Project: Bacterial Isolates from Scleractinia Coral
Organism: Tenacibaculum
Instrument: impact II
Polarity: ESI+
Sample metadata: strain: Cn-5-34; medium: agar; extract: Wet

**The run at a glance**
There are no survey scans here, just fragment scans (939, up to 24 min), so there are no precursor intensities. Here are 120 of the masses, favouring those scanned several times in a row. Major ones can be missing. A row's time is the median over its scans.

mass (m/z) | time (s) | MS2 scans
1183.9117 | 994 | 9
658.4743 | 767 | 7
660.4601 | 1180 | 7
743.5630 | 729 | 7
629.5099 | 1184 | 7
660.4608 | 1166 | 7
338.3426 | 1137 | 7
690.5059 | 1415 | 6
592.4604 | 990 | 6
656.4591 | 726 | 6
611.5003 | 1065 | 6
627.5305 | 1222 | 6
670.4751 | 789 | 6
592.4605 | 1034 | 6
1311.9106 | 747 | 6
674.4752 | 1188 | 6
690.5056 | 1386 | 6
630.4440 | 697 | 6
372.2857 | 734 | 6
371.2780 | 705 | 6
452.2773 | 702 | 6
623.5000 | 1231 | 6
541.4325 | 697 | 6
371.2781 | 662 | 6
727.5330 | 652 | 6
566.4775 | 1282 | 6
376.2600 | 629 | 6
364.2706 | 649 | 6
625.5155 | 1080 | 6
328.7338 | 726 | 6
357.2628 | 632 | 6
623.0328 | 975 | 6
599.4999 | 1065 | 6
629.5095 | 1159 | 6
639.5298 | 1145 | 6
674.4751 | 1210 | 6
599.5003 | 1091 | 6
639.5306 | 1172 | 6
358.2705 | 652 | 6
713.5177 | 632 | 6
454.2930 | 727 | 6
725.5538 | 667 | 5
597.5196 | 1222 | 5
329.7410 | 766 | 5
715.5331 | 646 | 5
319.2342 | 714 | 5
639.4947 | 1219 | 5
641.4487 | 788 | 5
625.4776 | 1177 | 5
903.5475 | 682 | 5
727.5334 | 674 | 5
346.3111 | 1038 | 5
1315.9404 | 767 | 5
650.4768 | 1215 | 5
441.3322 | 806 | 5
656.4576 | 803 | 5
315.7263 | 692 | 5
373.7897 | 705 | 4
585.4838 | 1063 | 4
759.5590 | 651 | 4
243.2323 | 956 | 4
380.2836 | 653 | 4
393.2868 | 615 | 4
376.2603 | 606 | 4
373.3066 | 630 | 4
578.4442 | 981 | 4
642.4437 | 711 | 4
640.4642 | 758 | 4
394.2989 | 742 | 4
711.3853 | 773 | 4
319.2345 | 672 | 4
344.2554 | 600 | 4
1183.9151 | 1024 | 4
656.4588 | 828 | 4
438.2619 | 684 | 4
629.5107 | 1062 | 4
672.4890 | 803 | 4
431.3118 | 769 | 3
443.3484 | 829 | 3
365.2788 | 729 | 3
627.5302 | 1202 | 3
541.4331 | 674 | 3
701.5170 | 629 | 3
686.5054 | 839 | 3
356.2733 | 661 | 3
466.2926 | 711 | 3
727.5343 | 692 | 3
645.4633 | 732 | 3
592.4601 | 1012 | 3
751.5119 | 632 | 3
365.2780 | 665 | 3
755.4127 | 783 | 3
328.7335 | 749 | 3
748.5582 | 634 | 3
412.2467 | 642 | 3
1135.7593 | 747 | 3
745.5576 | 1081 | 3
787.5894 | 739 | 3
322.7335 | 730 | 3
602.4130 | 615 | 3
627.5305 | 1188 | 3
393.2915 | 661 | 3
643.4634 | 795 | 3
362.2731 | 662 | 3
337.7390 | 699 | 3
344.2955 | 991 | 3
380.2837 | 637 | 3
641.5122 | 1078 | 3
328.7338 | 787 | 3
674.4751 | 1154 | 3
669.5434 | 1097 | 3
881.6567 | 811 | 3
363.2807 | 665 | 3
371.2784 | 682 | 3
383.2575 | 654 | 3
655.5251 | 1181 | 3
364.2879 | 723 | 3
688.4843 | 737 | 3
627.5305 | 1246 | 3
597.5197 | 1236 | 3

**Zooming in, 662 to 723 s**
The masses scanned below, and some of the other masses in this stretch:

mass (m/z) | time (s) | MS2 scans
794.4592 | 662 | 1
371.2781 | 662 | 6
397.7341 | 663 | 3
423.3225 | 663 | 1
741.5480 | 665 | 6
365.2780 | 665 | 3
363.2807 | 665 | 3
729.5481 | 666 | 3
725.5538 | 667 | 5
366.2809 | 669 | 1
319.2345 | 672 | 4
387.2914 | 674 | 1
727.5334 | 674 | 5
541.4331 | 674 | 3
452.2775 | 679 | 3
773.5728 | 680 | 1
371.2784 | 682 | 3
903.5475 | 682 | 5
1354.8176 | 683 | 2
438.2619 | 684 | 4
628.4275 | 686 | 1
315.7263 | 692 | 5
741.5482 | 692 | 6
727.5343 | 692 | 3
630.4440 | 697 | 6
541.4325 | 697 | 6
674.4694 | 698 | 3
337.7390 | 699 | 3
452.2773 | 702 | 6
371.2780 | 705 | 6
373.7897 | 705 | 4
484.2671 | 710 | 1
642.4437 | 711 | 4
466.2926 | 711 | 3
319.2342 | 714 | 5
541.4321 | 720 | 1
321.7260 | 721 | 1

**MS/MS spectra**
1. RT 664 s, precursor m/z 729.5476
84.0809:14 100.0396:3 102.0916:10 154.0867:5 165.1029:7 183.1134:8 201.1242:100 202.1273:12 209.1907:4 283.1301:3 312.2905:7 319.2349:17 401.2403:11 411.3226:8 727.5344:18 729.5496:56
C37H73N6O8+; most likely C37H72N6O8 as [M+H]+. No structure assigned. (p = 0.98).
Peak formulas, by exact mass:
729.5496: precursor
411.3226: C23H43N2O4+
401.2403: C18H33N4O6+
319.2349: C14H31N4O4+
312.2905: C19H38NO2+
209.1907: C14H25O+
183.1134: C9H15N2O2+
154.0867: C8H12NO2+
102.0916: C5H12NO+
84.0809: C5H10N+

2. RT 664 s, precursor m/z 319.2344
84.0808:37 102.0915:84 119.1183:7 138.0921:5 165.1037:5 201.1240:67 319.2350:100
C14H31N4O4+; most likely C14H30N4O4 as [M+H]+. No structure assigned. (p = 0.97).
Peak formulas, by exact mass:
319.2350: precursor
138.0921: C8H12NO+
119.1183: C5H15N2O+
102.0915: C5H12NO+
84.0808: C5H10N+
Structure candidates for C14H30N4O4 [M+H]+, most likely first:
14% NCCCCCN(O)C(=O)CCC(=O)NCCCCCNO (in silico)
8% NCCCCCN(O)C(=O)CCC(=O)N(O)CCCCCN (in silico)
78% other

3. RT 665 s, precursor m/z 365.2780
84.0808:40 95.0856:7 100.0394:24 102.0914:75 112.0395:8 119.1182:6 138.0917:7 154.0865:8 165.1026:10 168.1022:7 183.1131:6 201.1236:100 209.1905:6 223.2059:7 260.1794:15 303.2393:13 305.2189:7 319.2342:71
By mass alone: 154.0865 C8H12NO2+, 138.0917 C8H12NO+, 119.1182 C5H15N2O+, 112.0395 C5H6NO2+, 100.0394 C4H6NO2+, 95.0856 C7H11+, 84.0808 C5H10N+. Often a marker: 84.0808 (lysine or pipecolate immonium); isomers are possible.

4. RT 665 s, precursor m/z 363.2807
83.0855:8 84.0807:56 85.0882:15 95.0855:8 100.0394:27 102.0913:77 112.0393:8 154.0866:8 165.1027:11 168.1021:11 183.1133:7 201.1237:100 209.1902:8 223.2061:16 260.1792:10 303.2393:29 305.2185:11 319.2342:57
By mass alone: 154.0866 C8H12NO2+, 112.0393 C5H6NO2+, 100.0394 C4H6NO2+, 95.0855 C7H11+, 84.0807 C5H10N+, 83.0855 C6H11+. Often a marker: 84.0807 (lysine or pipecolate immonium); isomers are possible.

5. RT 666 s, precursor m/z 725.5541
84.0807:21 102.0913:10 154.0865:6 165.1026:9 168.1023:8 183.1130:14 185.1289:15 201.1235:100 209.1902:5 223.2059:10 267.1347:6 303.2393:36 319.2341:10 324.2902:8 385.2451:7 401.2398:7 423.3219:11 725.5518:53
By mass alone: 154.0865 C8H12NO2+, 84.0807 C5H10N+. Often a marker: 84.0807 (lysine or pipecolate immonium); isomers are possible.

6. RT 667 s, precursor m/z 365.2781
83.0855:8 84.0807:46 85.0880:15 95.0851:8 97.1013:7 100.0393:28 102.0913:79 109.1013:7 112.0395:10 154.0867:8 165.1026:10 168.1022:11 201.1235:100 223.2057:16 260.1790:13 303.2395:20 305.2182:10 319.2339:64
Ion formula probably C21H37N2O3+. A better scan would help confirm this. (p = 0.54).
Peak formulas, by exact mass:
223.2057: C15H27O+ loss of C6H10N2O2
168.1022: C9H14NO2+ loss of C12H23NO
154.0867: C8H12NO2+
112.0395: C5H6NO2+
109.1013: C8H13+
102.0913: C5H12NO+
100.0393: C4H6NO2+
97.1013: C7H13+
95.0851: C7H11+
84.0807: C5H10N+
83.0855: C6H11+
Structure candidates for C21H36N2O3 [M+H]+, most likely first:
13% CCC12CN(C(=O)CC(C)C)CC(CC)(CN(C(=O)CC(C)C)C1)C2=O
87% other

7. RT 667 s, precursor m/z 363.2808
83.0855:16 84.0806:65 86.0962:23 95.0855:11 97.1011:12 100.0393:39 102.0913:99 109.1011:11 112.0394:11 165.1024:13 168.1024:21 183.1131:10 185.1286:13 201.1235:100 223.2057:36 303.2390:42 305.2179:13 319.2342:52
By mass alone: 112.0394 C5H6NO2+, 109.1011 C8H13+, 100.0393 C4H6NO2+, 97.1011 C7H13+, 95.0855 C7H11+, 86.0962 C5H12N+, 84.0806 C5H10N+, 83.0855 C6H11+. Often a marker: 86.0962 (leucine or isoleucine immonium), 84.0806 (lysine or pipecolate immonium); isomers are possible.

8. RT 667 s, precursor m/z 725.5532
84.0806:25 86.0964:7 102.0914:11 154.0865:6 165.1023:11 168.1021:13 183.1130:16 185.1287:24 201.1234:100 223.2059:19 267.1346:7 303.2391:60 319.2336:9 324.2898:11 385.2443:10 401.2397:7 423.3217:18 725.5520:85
By mass alone: 154.0865 C8H12NO2+, 86.0964 C5H12N+, 84.0806 C5H10N+. Often a marker: 84.0806 (lysine or pipecolate immonium); isomers are possible.

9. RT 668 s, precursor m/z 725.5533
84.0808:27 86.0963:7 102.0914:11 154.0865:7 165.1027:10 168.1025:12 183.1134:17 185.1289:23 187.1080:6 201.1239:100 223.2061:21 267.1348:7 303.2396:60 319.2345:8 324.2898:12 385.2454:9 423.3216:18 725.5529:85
By mass alone: 154.0865 C8H12NO2+, 86.0963 C5H12N+, 84.0808 C5H10N+. Often a marker: 84.0808 (lysine or pipecolate immonium); isomers are possible.

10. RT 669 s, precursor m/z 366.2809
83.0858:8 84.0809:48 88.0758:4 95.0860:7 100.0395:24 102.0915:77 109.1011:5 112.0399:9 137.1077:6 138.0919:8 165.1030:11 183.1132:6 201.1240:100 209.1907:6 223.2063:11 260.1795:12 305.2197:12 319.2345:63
By mass alone: 138.0919 C8H12NO+, 137.1077 C8H13N2+, 112.0399 C5H6NO2+, 109.1011 C8H13+, 100.0395 C4H6NO2+, 95.0860 C7H11+, 84.0809 C5H10N+, 83.0858 C6H11+. Often a marker: 84.0809 (lysine or pipecolate immonium); isomers are possible.

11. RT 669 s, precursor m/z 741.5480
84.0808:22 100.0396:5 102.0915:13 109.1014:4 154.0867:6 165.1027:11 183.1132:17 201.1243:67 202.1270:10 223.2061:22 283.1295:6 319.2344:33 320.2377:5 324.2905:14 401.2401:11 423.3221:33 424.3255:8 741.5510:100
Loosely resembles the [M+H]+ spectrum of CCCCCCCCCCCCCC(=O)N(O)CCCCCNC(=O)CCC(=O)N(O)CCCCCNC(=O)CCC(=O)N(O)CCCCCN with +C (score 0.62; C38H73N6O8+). By mass alone: 154.0867 C8H12NO2+, 109.1014 C8H13+, 102.0915 C5H12NO+, 100.0396 C4H6NO2+, 84.0808 C5H10N+. Often a marker: 84.0808 (lysine or pipecolate immonium); isomers are possible.

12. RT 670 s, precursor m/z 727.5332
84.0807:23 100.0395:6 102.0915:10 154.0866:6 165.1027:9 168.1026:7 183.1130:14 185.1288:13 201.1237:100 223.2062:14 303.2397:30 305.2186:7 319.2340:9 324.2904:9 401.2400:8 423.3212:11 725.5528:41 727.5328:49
By mass alone: 168.1026 C9H14NO2+, 154.0866 C8H12NO2+, 102.0915 C5H12NO+, 100.0395 C4H6NO2+, 84.0807 C5H10N+. Often a marker: 84.0807 (lysine or pipecolate immonium); isomers are possible.

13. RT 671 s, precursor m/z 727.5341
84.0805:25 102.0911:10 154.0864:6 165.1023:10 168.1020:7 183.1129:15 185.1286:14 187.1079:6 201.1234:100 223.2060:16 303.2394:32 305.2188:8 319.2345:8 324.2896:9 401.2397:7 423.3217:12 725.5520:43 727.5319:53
By mass alone: 154.0864 C8H12NO2+, 84.0805 C5H10N+. Often a marker: 84.0805 (lysine or pipecolate immonium); isomers are possible.

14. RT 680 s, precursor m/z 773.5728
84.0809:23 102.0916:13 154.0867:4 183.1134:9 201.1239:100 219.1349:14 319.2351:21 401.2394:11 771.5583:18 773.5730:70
C39H77N6O9+; most likely C39H76N6O9 as [M+H]+. No structure assigned. (p = 0.88). Class: Fatty Acyls.
Peak formulas, by exact mass:
773.5730: precursor
401.2394: C18H33N4O6+
183.1134: C9H15N2O2+
154.0867: C8H12NO2+
102.0916: C5H12NO+
84.0809: C5H10N+
Structure candidates for C39H76N6O9 [M+H]+, most likely first:
16% NCCCCCN(O)C(=O)CCC(=O)NCCCCCN(O)C(=O)CCC(=O)NCCCCCN(O)C(=O)CCCCCCCCCCCCCCCO (in silico)
84% other

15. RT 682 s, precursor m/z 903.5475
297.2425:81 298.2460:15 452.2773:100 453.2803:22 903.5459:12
Composition C42H85N2O14P2+; not identified further. (p = 0.94).
Peak formulas, by exact mass:
903.5459: precursor
297.2425: C18H33O3+

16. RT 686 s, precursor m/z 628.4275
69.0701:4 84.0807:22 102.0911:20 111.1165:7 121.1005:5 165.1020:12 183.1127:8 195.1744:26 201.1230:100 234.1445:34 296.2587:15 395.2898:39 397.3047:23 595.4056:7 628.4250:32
C31H58N5O8+; most likely C31H57N5O8 as [M+H]+. No structure assigned. (p = 0.93).
Peak formulas, by exact mass:
628.4250: precursor
397.3047: C22H41N2O4+
395.2898: C22H39N2O4+
296.2587: C18H34NO2+
234.1445: C9H20N3O4+
195.1744: C13H23O+
183.1127: C9H15N2O2+
121.1005: C9H13+
111.1165: C8H15+
102.0911: C5H12NO+
84.0807: C5H10N+
69.0701: C5H9+
Structure candidates for C31H57N5O8 [M+H]+, most likely first:
13% CC(C)CCCCCCCC=CC(=O)N(O)CCCCCNC(=O)CCC(=O)N(O)CCCCCNC(=O)CCC(=O)NO (in silico)
87% other

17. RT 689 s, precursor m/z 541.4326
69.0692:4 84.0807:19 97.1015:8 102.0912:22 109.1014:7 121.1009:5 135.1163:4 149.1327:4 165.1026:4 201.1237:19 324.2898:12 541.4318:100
Ion formula probably C29H57N4O5+. (p = 0.69).
Peak formulas, by exact mass:
541.4318: precursor
324.2898: C20H38NO2+
149.1327: C11H17+
135.1163: C10H15+
121.1009: C9H13+
109.1014: C8H13+
102.0912: C5H12NO+
97.1015: C7H13+
84.0807: C5H10N+
69.0692: C5H9+

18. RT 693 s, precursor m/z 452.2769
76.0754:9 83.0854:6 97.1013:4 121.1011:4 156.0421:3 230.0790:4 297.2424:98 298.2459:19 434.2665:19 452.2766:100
C21H43NO7P+; most likely C21H42NO7P as [M+H]+. No structure assigned. (p = 0.98).
Peak formulas, by exact mass:
452.2766: precursor
434.2665: C21H41NO6P+ loss of H2O
297.2424: C18H33O3+ loss of C3H10NO4P
97.1013: C7H13+
83.0854: C6H11+
76.0754: C3H10NO+
Structure candidates for C21H42NO7P [M+H]+, most likely first:
15% CCCCCC=CCCCCCCCC(=O)OCC(O)COP(=O)(O)OCCNC (in silico)
85% other

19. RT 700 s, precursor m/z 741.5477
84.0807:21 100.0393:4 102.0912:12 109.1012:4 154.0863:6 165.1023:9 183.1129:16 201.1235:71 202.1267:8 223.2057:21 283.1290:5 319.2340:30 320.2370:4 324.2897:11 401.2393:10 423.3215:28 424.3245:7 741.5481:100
Formula C38H72N6O8 ([M+H]+), rings plus double bonds: 6. No structure assigned.
Peak formulas, by exact mass:
741.5481: precursor
423.3215: C24H43N2O4+
401.2393: C18H33N4O6+
324.2897: C20H38NO2+
319.2340: C14H31N4O4+
223.2057: C15H27O+
183.1129: C9H15N2O2+
154.0863: C8H12NO2+
109.1012: C8H13+
102.0912: C5H12NO+
100.0393: C4H6NO2+
84.0807: C5H10N+

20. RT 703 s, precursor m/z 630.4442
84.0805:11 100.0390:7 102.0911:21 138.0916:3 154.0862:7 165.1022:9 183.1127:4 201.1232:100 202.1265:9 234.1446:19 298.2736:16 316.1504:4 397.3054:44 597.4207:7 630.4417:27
C31H60N5O8+; most likely C31H59N5O8 as [M+H]+. No structure assigned. (p = 0.99).
Peak formulas, by exact mass:
630.4417: precursor
397.3054: C22H41N2O4+
298.2736: C18H36NO2+
234.1446: C9H20N3O4+
154.0862: C8H12NO2+
102.0911: C5H12NO+
100.0390: C4H6NO2+
84.0805: C5H10N+
Structure candidates for C31H59N5O8 [M+H]+, most likely first:
14% CC(C)CCCCCCCCCC(=O)N(O)CCCCCNC(=O)CCC(=O)N(O)CCCCCNC(=O)CCC(=O)NO (in silico)
7% CCCCCCCCCCCCC(=O)N(O)CCCCCNC(=O)CCC(=O)N(O)CCCCCNC(=O)CCC(=O)NO (in silico)
79% other

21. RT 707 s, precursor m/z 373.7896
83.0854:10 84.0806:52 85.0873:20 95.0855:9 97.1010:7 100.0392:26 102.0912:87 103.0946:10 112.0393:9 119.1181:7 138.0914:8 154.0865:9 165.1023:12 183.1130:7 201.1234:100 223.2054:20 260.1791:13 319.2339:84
By mass alone: 154.0865 C8H12NO2+, 119.1181 C5H15N2O+, 112.0393 C5H6NO2+, 100.0392 C4H6NO2+, 97.1010 C7H13+, 95.0855 C7H11+, 84.0806 C5H10N+, 83.0854 C6H11+. Often a marker: 84.0806 (lysine or pipecolate immonium); isomers are possible.

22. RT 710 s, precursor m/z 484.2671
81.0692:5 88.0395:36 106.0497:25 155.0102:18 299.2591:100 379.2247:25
A weak lead: LPS 15:0, C21H42NO9P, [M+H]+. (p = 0.57).
Peak formulas, by exact mass:
379.2247: C18H36O6P+ loss of C3H7NO3
299.2591: C18H35O3+ loss of C3H8NO6P
155.0102: C3H8O5P+
106.0497: C3H8NO3+
88.0395: C3H6NO2+
81.0692: C6H9+

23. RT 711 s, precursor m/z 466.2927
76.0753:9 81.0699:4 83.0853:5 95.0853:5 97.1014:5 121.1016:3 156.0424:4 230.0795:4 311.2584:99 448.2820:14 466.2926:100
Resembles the [M+H]+ spectrum of LPE 16:1 (m/z 452.2772); the precursor differs by +CH2. (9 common, 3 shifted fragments) So [M+H]+ of C22H44NO7P. Suggests one more CH2 (methylated form or homolog). Treat the relationship as a lead only.
Peak formulas, by exact mass:
466.2926: precursor
448.2820: C22H43NO6P+ loss of H2O
311.2584: C19H35O3+ loss of C3H10NO4P
230.0795: C6H17NO6P+
156.0424: C3H11NO4P+
121.1016: C9H13+
97.1014: C7H13+
95.0853: C7H11+
83.0853: C6H11+
81.0699: C6H9+

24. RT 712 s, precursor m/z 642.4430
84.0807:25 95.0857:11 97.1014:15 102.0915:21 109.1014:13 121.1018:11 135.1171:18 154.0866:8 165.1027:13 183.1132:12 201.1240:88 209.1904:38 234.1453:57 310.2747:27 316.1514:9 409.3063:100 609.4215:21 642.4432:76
C32H60N5O8+; most likely C32H59N5O8 as [M+H]+. No structure assigned. (p = 0.93).
Peak formulas, by exact mass:
642.4432: precursor
409.3063: C23H41N2O4+
310.2747: C19H36NO2+
234.1453: C9H20N3O4+
209.1904: C14H25O+
183.1132: C9H15N2O2+
154.0866: C8H12NO2+
135.1171: C10H15+
121.1018: C9H13+
109.1014: C8H13+
102.0915: C5H12NO+
97.1014: C7H13+
95.0857: C7H11+
84.0807: C5H10N+
Structure candidates for C32H59N5O8 [M+H]+, most likely first:
8% CC(C)CCCCCCCCC=CC(=O)N(O)CCCCCNC(=O)CCC(=O)N(O)CCCCCNC(=O)CCC(=O)NO (in silico)
5% CCCCCCCCCCCC=CC(=O)N(O)CCCCCNC(=O)CCC(=O)N(O)CCCCCNC(=O)CCC(=O)NO (in silico)
87% other

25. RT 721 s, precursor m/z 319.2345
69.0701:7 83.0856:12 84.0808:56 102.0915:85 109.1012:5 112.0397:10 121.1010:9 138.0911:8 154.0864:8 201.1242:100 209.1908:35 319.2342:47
C14H31N4O4+; most likely C14H30N4O4 as [M+H]+. No structure assigned. (p = 0.94).
Peak formulas, by exact mass:
319.2342: precursor
154.0864: C8H12NO2+
138.0911: C8H12NO+
121.1010: C9H13+
112.0397: C5H6NO2+
109.1012: C8H13+
102.0915: C5H12NO+
84.0808: C5H10N+
83.0856: C6H11+
69.0701: C5H9+
Structure candidates for C14H30N4O4 [M+H]+, most likely first:
14% NCCCCCN(O)C(=O)CCC(=O)NCCCCCNO (in silico)
8% NCCCCCN(O)C(=O)CCC(=O)N(O)CCCCCN (in silico)
78% other

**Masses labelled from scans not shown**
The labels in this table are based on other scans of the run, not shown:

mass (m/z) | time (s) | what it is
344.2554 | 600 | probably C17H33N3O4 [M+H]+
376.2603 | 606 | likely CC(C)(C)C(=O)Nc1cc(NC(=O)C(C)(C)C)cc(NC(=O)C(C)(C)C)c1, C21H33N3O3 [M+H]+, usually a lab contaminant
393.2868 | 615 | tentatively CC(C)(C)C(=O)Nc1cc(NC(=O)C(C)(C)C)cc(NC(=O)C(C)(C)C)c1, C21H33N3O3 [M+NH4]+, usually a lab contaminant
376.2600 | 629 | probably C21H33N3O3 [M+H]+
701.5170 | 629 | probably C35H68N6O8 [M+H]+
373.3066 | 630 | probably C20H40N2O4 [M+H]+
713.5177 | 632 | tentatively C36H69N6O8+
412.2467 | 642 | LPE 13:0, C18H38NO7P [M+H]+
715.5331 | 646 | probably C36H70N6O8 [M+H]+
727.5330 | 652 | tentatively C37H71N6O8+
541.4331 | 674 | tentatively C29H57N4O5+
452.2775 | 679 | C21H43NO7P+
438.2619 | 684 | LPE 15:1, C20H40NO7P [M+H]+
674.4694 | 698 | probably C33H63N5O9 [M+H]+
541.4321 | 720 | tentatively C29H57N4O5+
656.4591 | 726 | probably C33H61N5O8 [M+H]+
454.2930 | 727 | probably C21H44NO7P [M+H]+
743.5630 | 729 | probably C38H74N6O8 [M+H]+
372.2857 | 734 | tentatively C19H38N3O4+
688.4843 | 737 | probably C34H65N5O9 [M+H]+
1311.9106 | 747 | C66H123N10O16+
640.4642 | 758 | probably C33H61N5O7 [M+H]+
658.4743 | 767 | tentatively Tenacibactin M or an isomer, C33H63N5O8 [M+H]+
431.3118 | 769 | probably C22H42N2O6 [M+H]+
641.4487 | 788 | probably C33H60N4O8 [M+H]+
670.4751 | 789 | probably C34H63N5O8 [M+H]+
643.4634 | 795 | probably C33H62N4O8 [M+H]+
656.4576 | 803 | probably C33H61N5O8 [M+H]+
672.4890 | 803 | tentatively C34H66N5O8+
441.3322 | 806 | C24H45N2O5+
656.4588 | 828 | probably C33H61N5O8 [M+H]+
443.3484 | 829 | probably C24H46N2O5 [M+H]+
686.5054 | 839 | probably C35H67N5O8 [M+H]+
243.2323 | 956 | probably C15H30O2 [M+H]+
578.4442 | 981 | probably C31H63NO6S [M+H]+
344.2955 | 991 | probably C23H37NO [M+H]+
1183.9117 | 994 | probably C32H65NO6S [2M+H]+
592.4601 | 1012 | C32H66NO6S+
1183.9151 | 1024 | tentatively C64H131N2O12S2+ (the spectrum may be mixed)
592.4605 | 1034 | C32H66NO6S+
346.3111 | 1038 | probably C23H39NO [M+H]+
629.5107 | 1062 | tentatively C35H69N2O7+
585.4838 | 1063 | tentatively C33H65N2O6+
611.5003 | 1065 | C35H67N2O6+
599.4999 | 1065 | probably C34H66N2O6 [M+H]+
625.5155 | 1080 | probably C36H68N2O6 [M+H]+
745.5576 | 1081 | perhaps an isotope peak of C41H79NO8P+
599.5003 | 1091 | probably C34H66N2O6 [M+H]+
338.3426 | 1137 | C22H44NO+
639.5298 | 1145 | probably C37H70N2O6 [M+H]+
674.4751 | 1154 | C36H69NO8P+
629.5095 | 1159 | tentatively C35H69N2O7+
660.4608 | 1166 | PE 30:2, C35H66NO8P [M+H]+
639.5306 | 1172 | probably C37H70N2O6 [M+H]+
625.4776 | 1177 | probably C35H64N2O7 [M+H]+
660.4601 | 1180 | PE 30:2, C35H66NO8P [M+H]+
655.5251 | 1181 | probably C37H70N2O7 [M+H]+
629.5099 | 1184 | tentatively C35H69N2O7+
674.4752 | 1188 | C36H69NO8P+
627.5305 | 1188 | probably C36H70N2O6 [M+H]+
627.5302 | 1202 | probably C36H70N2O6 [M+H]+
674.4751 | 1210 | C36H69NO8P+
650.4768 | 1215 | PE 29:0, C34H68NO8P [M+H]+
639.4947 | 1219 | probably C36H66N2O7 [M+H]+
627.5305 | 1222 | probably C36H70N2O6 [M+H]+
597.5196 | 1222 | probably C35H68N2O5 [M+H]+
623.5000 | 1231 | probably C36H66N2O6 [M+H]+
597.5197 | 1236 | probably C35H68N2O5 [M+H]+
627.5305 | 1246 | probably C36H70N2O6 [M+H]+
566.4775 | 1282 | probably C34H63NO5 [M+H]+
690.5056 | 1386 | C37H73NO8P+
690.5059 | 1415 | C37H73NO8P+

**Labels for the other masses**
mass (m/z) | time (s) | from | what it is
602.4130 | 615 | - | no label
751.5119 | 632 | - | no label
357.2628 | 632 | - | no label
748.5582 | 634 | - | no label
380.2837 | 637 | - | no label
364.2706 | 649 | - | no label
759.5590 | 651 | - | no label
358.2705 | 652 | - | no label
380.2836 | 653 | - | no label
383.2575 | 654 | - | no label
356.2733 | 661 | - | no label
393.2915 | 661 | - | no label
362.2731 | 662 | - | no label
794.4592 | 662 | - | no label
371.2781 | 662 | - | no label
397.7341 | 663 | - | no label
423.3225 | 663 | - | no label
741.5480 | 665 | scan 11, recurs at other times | no label (perhaps background, or a peak's tail)
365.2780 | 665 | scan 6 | tentatively C21H37N2O3+
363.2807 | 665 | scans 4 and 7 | no label
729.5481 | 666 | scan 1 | probably C37H72N6O8 [M+H]+
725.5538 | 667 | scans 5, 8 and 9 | no label
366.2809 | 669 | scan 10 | no label
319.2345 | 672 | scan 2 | probably C14H30N4O4 [M+H]+
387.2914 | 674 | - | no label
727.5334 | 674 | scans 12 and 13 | no label
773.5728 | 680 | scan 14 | probably C39H76N6O9 [M+H]+
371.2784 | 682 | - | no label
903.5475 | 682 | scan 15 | C42H85N2O14P2+
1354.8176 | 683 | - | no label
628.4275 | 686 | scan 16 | probably C31H57N5O8 [M+H]+
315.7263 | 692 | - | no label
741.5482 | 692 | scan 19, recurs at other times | probably C38H72N6O8 [M+H]+ (perhaps background, or a peak's tail)
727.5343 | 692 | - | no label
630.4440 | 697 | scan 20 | probably C31H59N5O8 [M+H]+
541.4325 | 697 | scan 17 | tentatively C29H57N4O5+
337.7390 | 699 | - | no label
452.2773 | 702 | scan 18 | probably C21H42NO7P [M+H]+
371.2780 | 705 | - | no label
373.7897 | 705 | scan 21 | no label
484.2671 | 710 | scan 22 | tentatively LPS 15:0, C21H42NO9P [M+H]+
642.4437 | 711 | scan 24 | probably C32H59N5O8 [M+H]+
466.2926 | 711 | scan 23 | probably C22H44NO7P [M+H]+
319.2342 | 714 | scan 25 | probably C14H30N4O4 [M+H]+
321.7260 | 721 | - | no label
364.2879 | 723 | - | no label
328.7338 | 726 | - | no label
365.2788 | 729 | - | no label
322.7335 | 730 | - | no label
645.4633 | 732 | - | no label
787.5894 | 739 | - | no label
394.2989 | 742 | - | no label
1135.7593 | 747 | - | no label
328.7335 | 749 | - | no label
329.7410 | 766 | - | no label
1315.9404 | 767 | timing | probably [2M+H]+ of the molecule that gives 658.4743 (tentatively Tenacibactin M or an isomer)
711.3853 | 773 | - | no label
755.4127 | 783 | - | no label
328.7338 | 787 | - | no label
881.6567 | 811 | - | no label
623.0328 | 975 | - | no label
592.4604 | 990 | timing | probably [M+H]+ of the molecule that gives 1183.9117 (C32H65NO6S)
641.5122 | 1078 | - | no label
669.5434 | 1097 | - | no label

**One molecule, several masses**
- At 767 s, 2 masses probably come from one molecule, tentatively Tenacibactin M or an isomer (C33H63N5O8): 658.4743 [M+H]+ and 1315.9404 [2M+H]+.
- At 994 s, 2 masses probably come from one molecule, C32H65NO6S: 1183.9117 [2M+H]+ and 592.4604 [M+H]+.